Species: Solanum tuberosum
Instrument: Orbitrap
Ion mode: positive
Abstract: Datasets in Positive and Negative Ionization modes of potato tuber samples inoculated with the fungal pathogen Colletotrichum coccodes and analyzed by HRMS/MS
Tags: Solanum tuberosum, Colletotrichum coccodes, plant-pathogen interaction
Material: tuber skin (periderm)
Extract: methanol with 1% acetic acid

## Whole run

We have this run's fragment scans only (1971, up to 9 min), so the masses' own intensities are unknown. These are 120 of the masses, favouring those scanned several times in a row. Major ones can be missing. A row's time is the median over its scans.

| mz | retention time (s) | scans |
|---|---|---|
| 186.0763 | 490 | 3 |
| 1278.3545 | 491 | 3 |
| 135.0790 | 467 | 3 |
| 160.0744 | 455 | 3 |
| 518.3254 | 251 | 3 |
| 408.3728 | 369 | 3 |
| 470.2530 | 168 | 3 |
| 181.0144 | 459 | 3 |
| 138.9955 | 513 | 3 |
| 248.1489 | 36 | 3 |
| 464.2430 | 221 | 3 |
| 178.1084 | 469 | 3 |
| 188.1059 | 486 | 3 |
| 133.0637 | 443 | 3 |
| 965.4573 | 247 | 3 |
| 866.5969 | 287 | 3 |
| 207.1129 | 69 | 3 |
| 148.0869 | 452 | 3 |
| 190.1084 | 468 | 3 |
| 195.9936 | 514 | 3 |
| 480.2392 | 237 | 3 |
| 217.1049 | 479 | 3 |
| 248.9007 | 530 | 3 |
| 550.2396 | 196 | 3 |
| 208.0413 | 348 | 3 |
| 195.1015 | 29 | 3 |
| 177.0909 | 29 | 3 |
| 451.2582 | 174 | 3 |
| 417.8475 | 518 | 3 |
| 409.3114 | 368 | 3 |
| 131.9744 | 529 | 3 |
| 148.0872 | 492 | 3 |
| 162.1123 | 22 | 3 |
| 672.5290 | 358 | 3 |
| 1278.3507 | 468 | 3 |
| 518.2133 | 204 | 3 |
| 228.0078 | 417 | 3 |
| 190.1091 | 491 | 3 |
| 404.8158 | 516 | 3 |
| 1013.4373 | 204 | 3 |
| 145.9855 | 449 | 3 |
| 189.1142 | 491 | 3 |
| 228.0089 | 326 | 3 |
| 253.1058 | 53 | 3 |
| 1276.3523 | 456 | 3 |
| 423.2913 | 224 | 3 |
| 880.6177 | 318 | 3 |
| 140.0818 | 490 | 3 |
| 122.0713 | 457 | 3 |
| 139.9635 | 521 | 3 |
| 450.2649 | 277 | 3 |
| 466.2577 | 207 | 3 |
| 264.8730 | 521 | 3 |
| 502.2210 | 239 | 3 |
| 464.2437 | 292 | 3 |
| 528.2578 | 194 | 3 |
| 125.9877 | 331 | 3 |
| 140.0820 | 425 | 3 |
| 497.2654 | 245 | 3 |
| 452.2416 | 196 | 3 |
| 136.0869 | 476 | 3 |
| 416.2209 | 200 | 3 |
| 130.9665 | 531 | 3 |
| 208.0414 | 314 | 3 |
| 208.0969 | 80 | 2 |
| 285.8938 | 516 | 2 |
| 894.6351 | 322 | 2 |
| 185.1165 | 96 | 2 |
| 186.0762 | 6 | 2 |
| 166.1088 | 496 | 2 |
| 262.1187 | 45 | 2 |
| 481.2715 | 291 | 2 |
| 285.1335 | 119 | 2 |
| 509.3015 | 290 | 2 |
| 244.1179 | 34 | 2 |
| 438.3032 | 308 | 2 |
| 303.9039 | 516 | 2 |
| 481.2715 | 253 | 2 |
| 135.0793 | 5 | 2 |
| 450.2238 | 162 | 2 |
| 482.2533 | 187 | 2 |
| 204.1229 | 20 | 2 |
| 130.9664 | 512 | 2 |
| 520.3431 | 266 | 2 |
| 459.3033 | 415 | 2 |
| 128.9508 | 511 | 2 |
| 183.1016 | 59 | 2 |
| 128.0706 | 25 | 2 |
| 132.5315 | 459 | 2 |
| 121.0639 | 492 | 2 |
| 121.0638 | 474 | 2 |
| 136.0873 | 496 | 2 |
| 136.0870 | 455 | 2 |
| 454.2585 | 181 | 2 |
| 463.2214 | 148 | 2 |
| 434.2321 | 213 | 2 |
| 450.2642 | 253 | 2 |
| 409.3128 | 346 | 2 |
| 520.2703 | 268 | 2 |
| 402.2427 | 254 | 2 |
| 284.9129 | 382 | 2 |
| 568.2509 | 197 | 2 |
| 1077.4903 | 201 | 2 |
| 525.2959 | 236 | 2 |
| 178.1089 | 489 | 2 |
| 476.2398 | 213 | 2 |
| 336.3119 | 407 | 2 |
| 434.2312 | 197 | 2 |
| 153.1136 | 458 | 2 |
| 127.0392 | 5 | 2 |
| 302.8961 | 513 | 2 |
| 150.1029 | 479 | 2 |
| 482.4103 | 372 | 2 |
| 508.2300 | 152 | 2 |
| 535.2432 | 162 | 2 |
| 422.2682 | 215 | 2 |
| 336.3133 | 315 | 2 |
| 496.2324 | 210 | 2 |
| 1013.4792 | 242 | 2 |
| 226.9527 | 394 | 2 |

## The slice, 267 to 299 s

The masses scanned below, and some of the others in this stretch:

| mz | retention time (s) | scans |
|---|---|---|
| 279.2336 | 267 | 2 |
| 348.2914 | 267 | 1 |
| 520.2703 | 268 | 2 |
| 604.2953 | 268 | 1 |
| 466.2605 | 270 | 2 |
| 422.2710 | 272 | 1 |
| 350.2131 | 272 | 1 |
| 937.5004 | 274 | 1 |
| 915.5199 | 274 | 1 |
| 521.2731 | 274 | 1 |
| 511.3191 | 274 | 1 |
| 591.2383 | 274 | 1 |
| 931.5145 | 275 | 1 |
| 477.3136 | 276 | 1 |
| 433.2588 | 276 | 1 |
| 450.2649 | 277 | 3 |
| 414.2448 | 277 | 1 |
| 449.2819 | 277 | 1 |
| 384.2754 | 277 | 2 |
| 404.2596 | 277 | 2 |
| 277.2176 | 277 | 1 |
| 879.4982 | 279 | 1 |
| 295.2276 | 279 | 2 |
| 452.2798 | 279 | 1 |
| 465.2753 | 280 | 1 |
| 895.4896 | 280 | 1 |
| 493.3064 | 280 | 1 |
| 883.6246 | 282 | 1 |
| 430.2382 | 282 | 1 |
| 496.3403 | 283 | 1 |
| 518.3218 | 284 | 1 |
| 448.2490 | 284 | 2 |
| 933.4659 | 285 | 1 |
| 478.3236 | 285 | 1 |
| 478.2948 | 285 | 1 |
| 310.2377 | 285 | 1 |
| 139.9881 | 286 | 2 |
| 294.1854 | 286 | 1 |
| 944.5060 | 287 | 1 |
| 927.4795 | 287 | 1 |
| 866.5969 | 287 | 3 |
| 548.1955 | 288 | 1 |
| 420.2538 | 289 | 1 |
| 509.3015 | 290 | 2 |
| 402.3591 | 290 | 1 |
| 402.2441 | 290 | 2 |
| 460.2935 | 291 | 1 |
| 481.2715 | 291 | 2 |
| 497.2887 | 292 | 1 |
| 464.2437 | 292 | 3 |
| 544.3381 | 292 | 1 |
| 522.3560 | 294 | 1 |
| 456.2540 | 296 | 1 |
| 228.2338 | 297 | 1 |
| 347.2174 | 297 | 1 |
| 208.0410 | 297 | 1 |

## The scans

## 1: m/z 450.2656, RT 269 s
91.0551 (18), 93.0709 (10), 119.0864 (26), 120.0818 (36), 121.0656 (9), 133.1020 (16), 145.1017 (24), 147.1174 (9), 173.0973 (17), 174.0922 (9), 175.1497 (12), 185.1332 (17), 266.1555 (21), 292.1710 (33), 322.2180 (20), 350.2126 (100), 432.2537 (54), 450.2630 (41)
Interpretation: Likely formula C28H35NO4 ([M+H]+, ion C28H36NO4+). (p = 0.75).
Structure candidates for C28H35NO4 [M+H]+, most likely first: 7-deoxy-cytochalasin z7, CC1=CC2C=CCC(C)C(O)C(C)C=CC(=O)OC23C(=O)NC(Cc2ccccc2)C3C1C (0.18) | something else (0.82)

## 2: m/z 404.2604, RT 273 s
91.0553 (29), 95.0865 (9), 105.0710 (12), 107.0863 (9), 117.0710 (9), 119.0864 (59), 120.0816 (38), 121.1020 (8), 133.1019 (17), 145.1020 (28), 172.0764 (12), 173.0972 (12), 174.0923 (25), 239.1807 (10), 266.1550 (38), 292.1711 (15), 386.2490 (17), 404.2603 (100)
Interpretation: Composition C27H34NO2+; not identified further. (p = 0.97)

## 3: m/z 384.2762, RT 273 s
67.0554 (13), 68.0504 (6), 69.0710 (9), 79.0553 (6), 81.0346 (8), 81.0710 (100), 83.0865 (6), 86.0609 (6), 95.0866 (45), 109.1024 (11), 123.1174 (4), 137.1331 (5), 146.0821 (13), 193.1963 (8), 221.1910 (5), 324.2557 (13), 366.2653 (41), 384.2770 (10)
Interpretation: Assigned ions: 366.2653 C21H36NO4+, 324.2557 C19H34NO3+, 146.0821 C6H12NO3+, 95.0866 C7H11+, 81.0710 C6H9+, 67.0554 C5H7+. Likely formula C21H37NO5 ([M+H]+, ion C21H38NO5+). (p = 0.80)

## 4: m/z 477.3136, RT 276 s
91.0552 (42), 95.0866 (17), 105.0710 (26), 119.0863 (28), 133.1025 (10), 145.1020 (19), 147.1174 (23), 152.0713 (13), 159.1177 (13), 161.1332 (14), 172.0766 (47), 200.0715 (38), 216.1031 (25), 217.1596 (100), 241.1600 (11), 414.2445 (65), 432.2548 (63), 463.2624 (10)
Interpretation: Best ion formula, uncertain: C30H41N2O3+. (p = 0.76)

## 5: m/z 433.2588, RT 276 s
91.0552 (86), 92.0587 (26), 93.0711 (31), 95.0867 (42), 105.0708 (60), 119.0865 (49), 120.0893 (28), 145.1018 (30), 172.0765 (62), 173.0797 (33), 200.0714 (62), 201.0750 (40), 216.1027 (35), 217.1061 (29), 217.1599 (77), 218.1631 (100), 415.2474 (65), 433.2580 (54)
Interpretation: Fragment formulas: 415.2474 C25H35O5+, 217.1599 C15H21O+, 91.0552 C7H7+. Best ion formula, uncertain: C25H37O6+. (p = 0.80)

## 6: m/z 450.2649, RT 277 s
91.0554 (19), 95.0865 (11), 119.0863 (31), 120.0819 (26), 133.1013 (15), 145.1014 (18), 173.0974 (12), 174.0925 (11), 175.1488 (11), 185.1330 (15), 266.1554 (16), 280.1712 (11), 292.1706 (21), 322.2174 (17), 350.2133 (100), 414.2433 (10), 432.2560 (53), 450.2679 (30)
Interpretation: Likely formula C28H35NO4 ([M+H]+, ion C28H36NO4+). (p = 0.75).
Structure candidates for C28H35NO4 [M+H]+, most likely first: 7-deoxy-cytochalasin z7, CC1=CC2C=CCC(C)C(O)C(C)C=CC(=O)OC23C(=O)NC(Cc2ccccc2)C3C1C (0.18) | something else (0.82)

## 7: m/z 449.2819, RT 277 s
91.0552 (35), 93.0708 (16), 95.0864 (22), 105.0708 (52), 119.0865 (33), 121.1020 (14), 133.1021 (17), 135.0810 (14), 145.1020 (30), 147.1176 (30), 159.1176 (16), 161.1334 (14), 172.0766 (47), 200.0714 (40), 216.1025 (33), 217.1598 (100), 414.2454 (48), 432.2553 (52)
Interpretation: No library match. Tentative formulas, best first: C25H41N2O3S+, score 0.34; C28H37N2O3+, score 0.26. Neutral losses: NH3 to 432.2553, H2O + NH3 to 414.2454. By mass alone: 147.1176 C11H15+, 145.1020 C11H13+, 119.0865 C9H11+, 105.0708 C8H9+, 91.0552 C7H7+. Often a marker: 91.0552 (benzyl or tropylium); isomers are possible.

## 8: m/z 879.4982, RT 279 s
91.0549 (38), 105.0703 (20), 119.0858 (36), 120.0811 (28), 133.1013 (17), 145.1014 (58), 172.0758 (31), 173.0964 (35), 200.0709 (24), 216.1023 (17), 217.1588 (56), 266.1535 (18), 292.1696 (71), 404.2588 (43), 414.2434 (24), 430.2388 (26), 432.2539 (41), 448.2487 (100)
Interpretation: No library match. No formula scored well. By mass alone: 145.1014 C11H13+, 120.0811 C8H10N+, 119.0858 C9H11+, 105.0703 C8H9+, 91.0549 C7H7+. Often a marker: 120.0811 (phenylalanine immonium), 91.0549 (benzyl or tropylium); isomers are possible.

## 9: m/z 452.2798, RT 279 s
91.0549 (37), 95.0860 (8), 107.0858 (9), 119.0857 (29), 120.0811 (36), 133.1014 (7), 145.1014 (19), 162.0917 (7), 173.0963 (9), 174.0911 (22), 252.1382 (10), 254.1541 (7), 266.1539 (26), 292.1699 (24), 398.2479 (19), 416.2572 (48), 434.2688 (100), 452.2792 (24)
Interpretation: Likely formula C28H37NO4 ([M+H]+, ion C28H38NO4+). (p = 0.94)

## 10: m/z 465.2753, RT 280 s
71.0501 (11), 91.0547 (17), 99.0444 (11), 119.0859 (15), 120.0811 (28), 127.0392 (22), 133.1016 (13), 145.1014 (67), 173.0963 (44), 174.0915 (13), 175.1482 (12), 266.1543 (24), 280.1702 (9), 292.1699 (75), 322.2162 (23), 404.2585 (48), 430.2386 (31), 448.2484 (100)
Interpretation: Assigned ions: 448.2484 C28H34NO4+, 292.1699 C20H22NO+, 145.1014 C11H13+. Composition C28H37N2O4+; not identified further. (p = 1.00).
Structure candidates for C28H33NO4 [M+NH4]+, most likely first: arthriniumnin A, CC1=CCC(=O)OC23C(=O)NC(Cc4ccccc4)C2C(C)C(C)=CC3C=CCC(C)C1=O (0.22) | something else (0.78)

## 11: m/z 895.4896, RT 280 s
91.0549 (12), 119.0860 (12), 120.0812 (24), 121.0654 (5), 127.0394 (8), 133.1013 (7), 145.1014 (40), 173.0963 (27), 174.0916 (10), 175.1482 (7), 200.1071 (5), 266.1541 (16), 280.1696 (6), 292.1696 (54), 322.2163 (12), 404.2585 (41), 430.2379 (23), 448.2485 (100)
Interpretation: Composition C56H67N2O8+; not identified further. Another ion of the same compound would help confirm this. (p = 0.93)

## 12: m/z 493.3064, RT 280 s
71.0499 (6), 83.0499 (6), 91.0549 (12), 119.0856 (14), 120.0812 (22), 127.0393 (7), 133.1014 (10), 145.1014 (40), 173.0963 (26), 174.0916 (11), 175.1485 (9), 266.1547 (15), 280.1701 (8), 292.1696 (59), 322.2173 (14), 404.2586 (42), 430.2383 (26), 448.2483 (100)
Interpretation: Composition C30H41N2O4+; not identified further. (p = 0.99)

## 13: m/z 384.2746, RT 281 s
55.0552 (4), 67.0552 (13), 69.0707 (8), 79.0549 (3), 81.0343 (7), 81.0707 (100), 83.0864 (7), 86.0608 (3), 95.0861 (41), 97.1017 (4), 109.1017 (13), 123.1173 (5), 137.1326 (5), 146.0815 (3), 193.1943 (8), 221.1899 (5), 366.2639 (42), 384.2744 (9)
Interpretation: Fragments: 366.2639 C21H36NO4+, 95.0861 C7H11+, 81.0707 C6H9+, 67.0552 C5H7+. Likely formula C21H37NO5 ([M+H]+, ion C21H38NO5+). (p = 0.80)

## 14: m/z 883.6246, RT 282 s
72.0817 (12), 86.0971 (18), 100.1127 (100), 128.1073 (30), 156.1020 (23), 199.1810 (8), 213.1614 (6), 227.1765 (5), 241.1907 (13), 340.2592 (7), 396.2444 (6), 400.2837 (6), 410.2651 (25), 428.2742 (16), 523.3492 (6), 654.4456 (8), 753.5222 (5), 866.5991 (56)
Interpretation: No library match. No formula scored well. Neutral losses: NH3 to 866.5991. By mass alone: 100.1127 C6H14N+, 86.0971 C5H12N+, 72.0817 C4H10N+. Often a marker: 86.0971 (leucine or isoleucine immonium); isomers are possible.

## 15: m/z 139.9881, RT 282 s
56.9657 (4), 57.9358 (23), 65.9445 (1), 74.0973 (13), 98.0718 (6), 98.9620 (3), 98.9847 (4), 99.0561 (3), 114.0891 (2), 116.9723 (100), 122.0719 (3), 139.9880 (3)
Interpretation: Likely inorganic or metal-containing ion. This scan alone may not settle the call. (p = 0.66)

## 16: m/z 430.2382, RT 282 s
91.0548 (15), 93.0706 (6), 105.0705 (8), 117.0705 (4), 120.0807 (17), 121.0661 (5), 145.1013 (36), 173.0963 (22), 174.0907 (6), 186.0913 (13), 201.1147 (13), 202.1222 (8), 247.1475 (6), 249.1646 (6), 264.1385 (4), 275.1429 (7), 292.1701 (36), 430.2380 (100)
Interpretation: Best ion formula, uncertain: C28H32NO3+. (p = 0.51)

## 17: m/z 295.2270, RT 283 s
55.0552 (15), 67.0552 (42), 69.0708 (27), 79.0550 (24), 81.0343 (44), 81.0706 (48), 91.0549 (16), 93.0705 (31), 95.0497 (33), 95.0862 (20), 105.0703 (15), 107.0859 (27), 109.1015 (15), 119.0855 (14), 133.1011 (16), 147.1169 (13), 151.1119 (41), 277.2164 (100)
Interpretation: Assigned product ions: 277.2164 C18H29O2+, 81.0706 C6H9+, 81.0343 C5H5O+, 67.0552 C5H7+. Composition C18H31O3+; not identified further. (p = 1.00)

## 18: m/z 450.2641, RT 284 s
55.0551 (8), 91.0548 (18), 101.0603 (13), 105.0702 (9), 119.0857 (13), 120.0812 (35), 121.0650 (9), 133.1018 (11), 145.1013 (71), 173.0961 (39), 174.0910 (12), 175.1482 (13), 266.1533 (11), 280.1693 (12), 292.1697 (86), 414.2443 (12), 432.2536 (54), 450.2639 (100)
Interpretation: Peaks explained: 292.1697 C20H22NO+, 145.1013 C11H13+. Composition C28H36NO4+; not identified further. (p = 0.94)

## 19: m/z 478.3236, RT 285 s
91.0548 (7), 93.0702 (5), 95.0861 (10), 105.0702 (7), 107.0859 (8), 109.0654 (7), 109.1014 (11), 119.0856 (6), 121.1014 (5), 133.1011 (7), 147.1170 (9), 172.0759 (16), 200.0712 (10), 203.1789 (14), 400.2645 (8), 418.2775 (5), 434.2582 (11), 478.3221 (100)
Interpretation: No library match. No formula scored well. By mass alone: 147.1170 C11H15+, 109.1014 C8H13+, 109.0654 C7H9O+, 107.0859 C8H11+, 95.0861 C7H11+.

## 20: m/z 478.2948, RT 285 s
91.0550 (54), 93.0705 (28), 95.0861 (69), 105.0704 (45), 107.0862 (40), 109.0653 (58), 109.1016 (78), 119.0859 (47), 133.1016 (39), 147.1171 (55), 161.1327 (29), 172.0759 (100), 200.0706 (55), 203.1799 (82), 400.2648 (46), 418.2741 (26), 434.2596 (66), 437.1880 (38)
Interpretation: Best ion formula, uncertain: C23H45NO7P+. The call may need more than this one scan. (p = 0.70)

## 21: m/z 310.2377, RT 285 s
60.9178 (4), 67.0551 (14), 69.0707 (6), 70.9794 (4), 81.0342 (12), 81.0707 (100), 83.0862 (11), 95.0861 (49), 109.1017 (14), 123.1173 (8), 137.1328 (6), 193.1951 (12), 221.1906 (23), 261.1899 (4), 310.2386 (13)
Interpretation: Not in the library, but it fragments like *NC(CO)C(=O)O with * = one 10:2 alkyl chain offset by +68.0626 = +C5H8. (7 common, 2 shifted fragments) So [M+H]+ of C18H31NO3. The scaffold is a hypothesis.

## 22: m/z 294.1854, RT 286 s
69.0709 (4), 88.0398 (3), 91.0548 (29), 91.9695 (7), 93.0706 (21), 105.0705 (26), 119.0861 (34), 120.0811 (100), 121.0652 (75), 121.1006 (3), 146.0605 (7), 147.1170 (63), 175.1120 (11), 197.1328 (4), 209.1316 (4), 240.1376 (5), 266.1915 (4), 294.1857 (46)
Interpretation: Fragment formulas: 147.1170 C11H15+, 121.0652 C8H9O+, 120.0811 C8H10N+, 119.0861 C9H11+. Composition C20H24NO+; not identified further. (p = 0.98)

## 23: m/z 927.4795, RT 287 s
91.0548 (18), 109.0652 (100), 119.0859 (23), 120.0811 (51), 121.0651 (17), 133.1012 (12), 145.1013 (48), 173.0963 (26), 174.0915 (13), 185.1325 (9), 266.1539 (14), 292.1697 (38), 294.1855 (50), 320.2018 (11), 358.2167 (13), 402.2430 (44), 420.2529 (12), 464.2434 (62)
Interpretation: Likely formula C28H33NO5 ([2M+H]+, ion C56H67N2O10+). Another ion of the same compound would help confirm this. (p = 0.87)

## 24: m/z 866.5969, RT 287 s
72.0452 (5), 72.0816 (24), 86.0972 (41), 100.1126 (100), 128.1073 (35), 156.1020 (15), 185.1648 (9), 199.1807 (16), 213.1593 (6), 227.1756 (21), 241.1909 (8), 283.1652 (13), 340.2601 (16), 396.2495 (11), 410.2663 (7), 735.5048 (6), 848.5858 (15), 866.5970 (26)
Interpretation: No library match. No formula scored well. Neutral losses: H2O to 848.5858. By mass alone: 100.1126 C6H14N+, 86.0972 C5H12N+, 72.0816 C4H10N+, 72.0452 C3H6NO+. Often a marker: 86.0972 (leucine or isoleucine immonium); isomers are possible.

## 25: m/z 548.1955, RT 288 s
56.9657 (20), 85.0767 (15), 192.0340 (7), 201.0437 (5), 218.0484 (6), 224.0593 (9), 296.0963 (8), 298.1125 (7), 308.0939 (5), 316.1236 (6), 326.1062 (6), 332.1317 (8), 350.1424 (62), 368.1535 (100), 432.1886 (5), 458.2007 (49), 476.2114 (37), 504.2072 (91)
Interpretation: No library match. No formula scored well. Neutral losses: CO2 to 504.2072. By mass alone: 85.0767 C4H9N2+.

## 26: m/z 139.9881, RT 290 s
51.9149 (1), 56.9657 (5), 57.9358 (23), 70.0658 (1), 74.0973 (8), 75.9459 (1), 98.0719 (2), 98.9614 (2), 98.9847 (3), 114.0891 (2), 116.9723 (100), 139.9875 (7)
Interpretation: Likely inorganic or metal-containing ion. (p = 0.80)

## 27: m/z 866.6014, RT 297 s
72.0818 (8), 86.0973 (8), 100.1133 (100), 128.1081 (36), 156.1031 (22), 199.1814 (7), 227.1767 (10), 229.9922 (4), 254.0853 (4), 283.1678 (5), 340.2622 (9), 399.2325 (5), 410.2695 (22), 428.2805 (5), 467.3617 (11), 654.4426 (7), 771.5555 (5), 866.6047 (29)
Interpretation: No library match. No formula scored well. By mass alone: 156.1031 C8H14NO2+, 128.1081 C7H14NO+, 100.1133 C6H14N+, 86.0973 C5H12N+, 72.0818 C4H10N+.

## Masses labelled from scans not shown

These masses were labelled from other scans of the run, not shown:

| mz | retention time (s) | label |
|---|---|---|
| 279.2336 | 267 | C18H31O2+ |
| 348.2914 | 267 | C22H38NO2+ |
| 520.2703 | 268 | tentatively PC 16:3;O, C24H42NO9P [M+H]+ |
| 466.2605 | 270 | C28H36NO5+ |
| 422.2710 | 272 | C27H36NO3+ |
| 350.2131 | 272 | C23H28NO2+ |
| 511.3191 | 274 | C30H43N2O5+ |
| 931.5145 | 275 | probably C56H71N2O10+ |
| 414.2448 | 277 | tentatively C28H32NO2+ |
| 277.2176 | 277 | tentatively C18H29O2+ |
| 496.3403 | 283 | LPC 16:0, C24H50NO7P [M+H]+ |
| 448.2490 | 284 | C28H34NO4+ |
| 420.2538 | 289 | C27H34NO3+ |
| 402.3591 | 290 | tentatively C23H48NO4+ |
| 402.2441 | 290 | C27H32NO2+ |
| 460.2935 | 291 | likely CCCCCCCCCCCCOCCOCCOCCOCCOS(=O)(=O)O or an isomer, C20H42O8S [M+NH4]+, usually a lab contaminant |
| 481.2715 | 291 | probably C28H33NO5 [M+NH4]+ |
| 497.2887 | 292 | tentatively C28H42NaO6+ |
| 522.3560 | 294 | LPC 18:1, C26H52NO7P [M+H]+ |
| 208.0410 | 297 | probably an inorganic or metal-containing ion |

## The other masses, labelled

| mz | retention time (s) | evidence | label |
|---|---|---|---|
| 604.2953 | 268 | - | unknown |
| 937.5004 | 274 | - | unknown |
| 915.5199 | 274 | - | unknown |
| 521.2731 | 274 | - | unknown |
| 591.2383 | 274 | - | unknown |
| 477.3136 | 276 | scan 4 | tentatively C30H41N2O3+ |
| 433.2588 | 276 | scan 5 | tentatively C25H37O6+ |
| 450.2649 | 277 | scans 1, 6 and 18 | probably C28H35NO4 [M+H]+ |
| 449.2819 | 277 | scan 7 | unknown |
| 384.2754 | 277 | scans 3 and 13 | probably C21H37NO5 [M+H]+ |
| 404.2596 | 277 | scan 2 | C27H34NO2+ |
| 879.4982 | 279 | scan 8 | unknown |
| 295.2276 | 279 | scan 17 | C18H31O3+ |
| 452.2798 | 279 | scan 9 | probably C28H37NO4 [M+H]+ |
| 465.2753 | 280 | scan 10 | C28H37N2O4+ |
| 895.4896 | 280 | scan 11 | probably C56H67N2O8+ |
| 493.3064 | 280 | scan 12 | C30H41N2O4+ |
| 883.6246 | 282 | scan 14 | unknown |
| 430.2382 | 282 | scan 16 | tentatively C28H32NO3+ |
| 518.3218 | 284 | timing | probably [M+Na]+ of the molecule that gives 496.3403 (LPC 16:0) |
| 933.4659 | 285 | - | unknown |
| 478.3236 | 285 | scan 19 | unknown |
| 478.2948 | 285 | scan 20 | tentatively C23H45NO7P+ |
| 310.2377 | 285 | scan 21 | probably C18H31NO3 [M+H]+ |
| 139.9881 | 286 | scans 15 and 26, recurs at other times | probably an inorganic or metal-containing ion (perhaps background, or a peak's tail) |
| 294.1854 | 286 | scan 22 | C20H24NO+ |
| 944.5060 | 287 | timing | probably [2M+NH4]+ of the molecule that gives 481.2715 (C28H33NO5) |
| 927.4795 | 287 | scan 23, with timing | probably [2M+H]+ of the molecule that gives 481.2715 (C28H33NO5) |
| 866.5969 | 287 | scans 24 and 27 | unknown |
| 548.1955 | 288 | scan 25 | unknown |
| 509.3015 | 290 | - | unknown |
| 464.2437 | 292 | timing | probably [M+H]+ of the molecule that gives 481.2715 (C28H33NO5) |
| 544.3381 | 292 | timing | probably [M+Na]+ of the molecule that gives 522.3560 (LPC 18:1) |
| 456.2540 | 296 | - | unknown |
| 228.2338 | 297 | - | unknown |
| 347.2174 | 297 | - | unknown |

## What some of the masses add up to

- At 283 s, 2 masses probably come from one molecule, LPC 16:0 (C24H50NO7P): 496.3403 [M+H]+ and 518.3218 [M+Na]+.
- At 291 s, 4 masses probably come from one molecule, C28H33NO5: 481.2715 [M+NH4]+, 464.2437 [M+H]+, 927.4795 [2M+H]+ and 944.5060 [2M+NH4]+.
- At 294 s, 2 masses probably come from one molecule, LPC 18:1 (C26H52NO7P): 522.3560 [M+H]+ and 544.3381 [M+Na]+.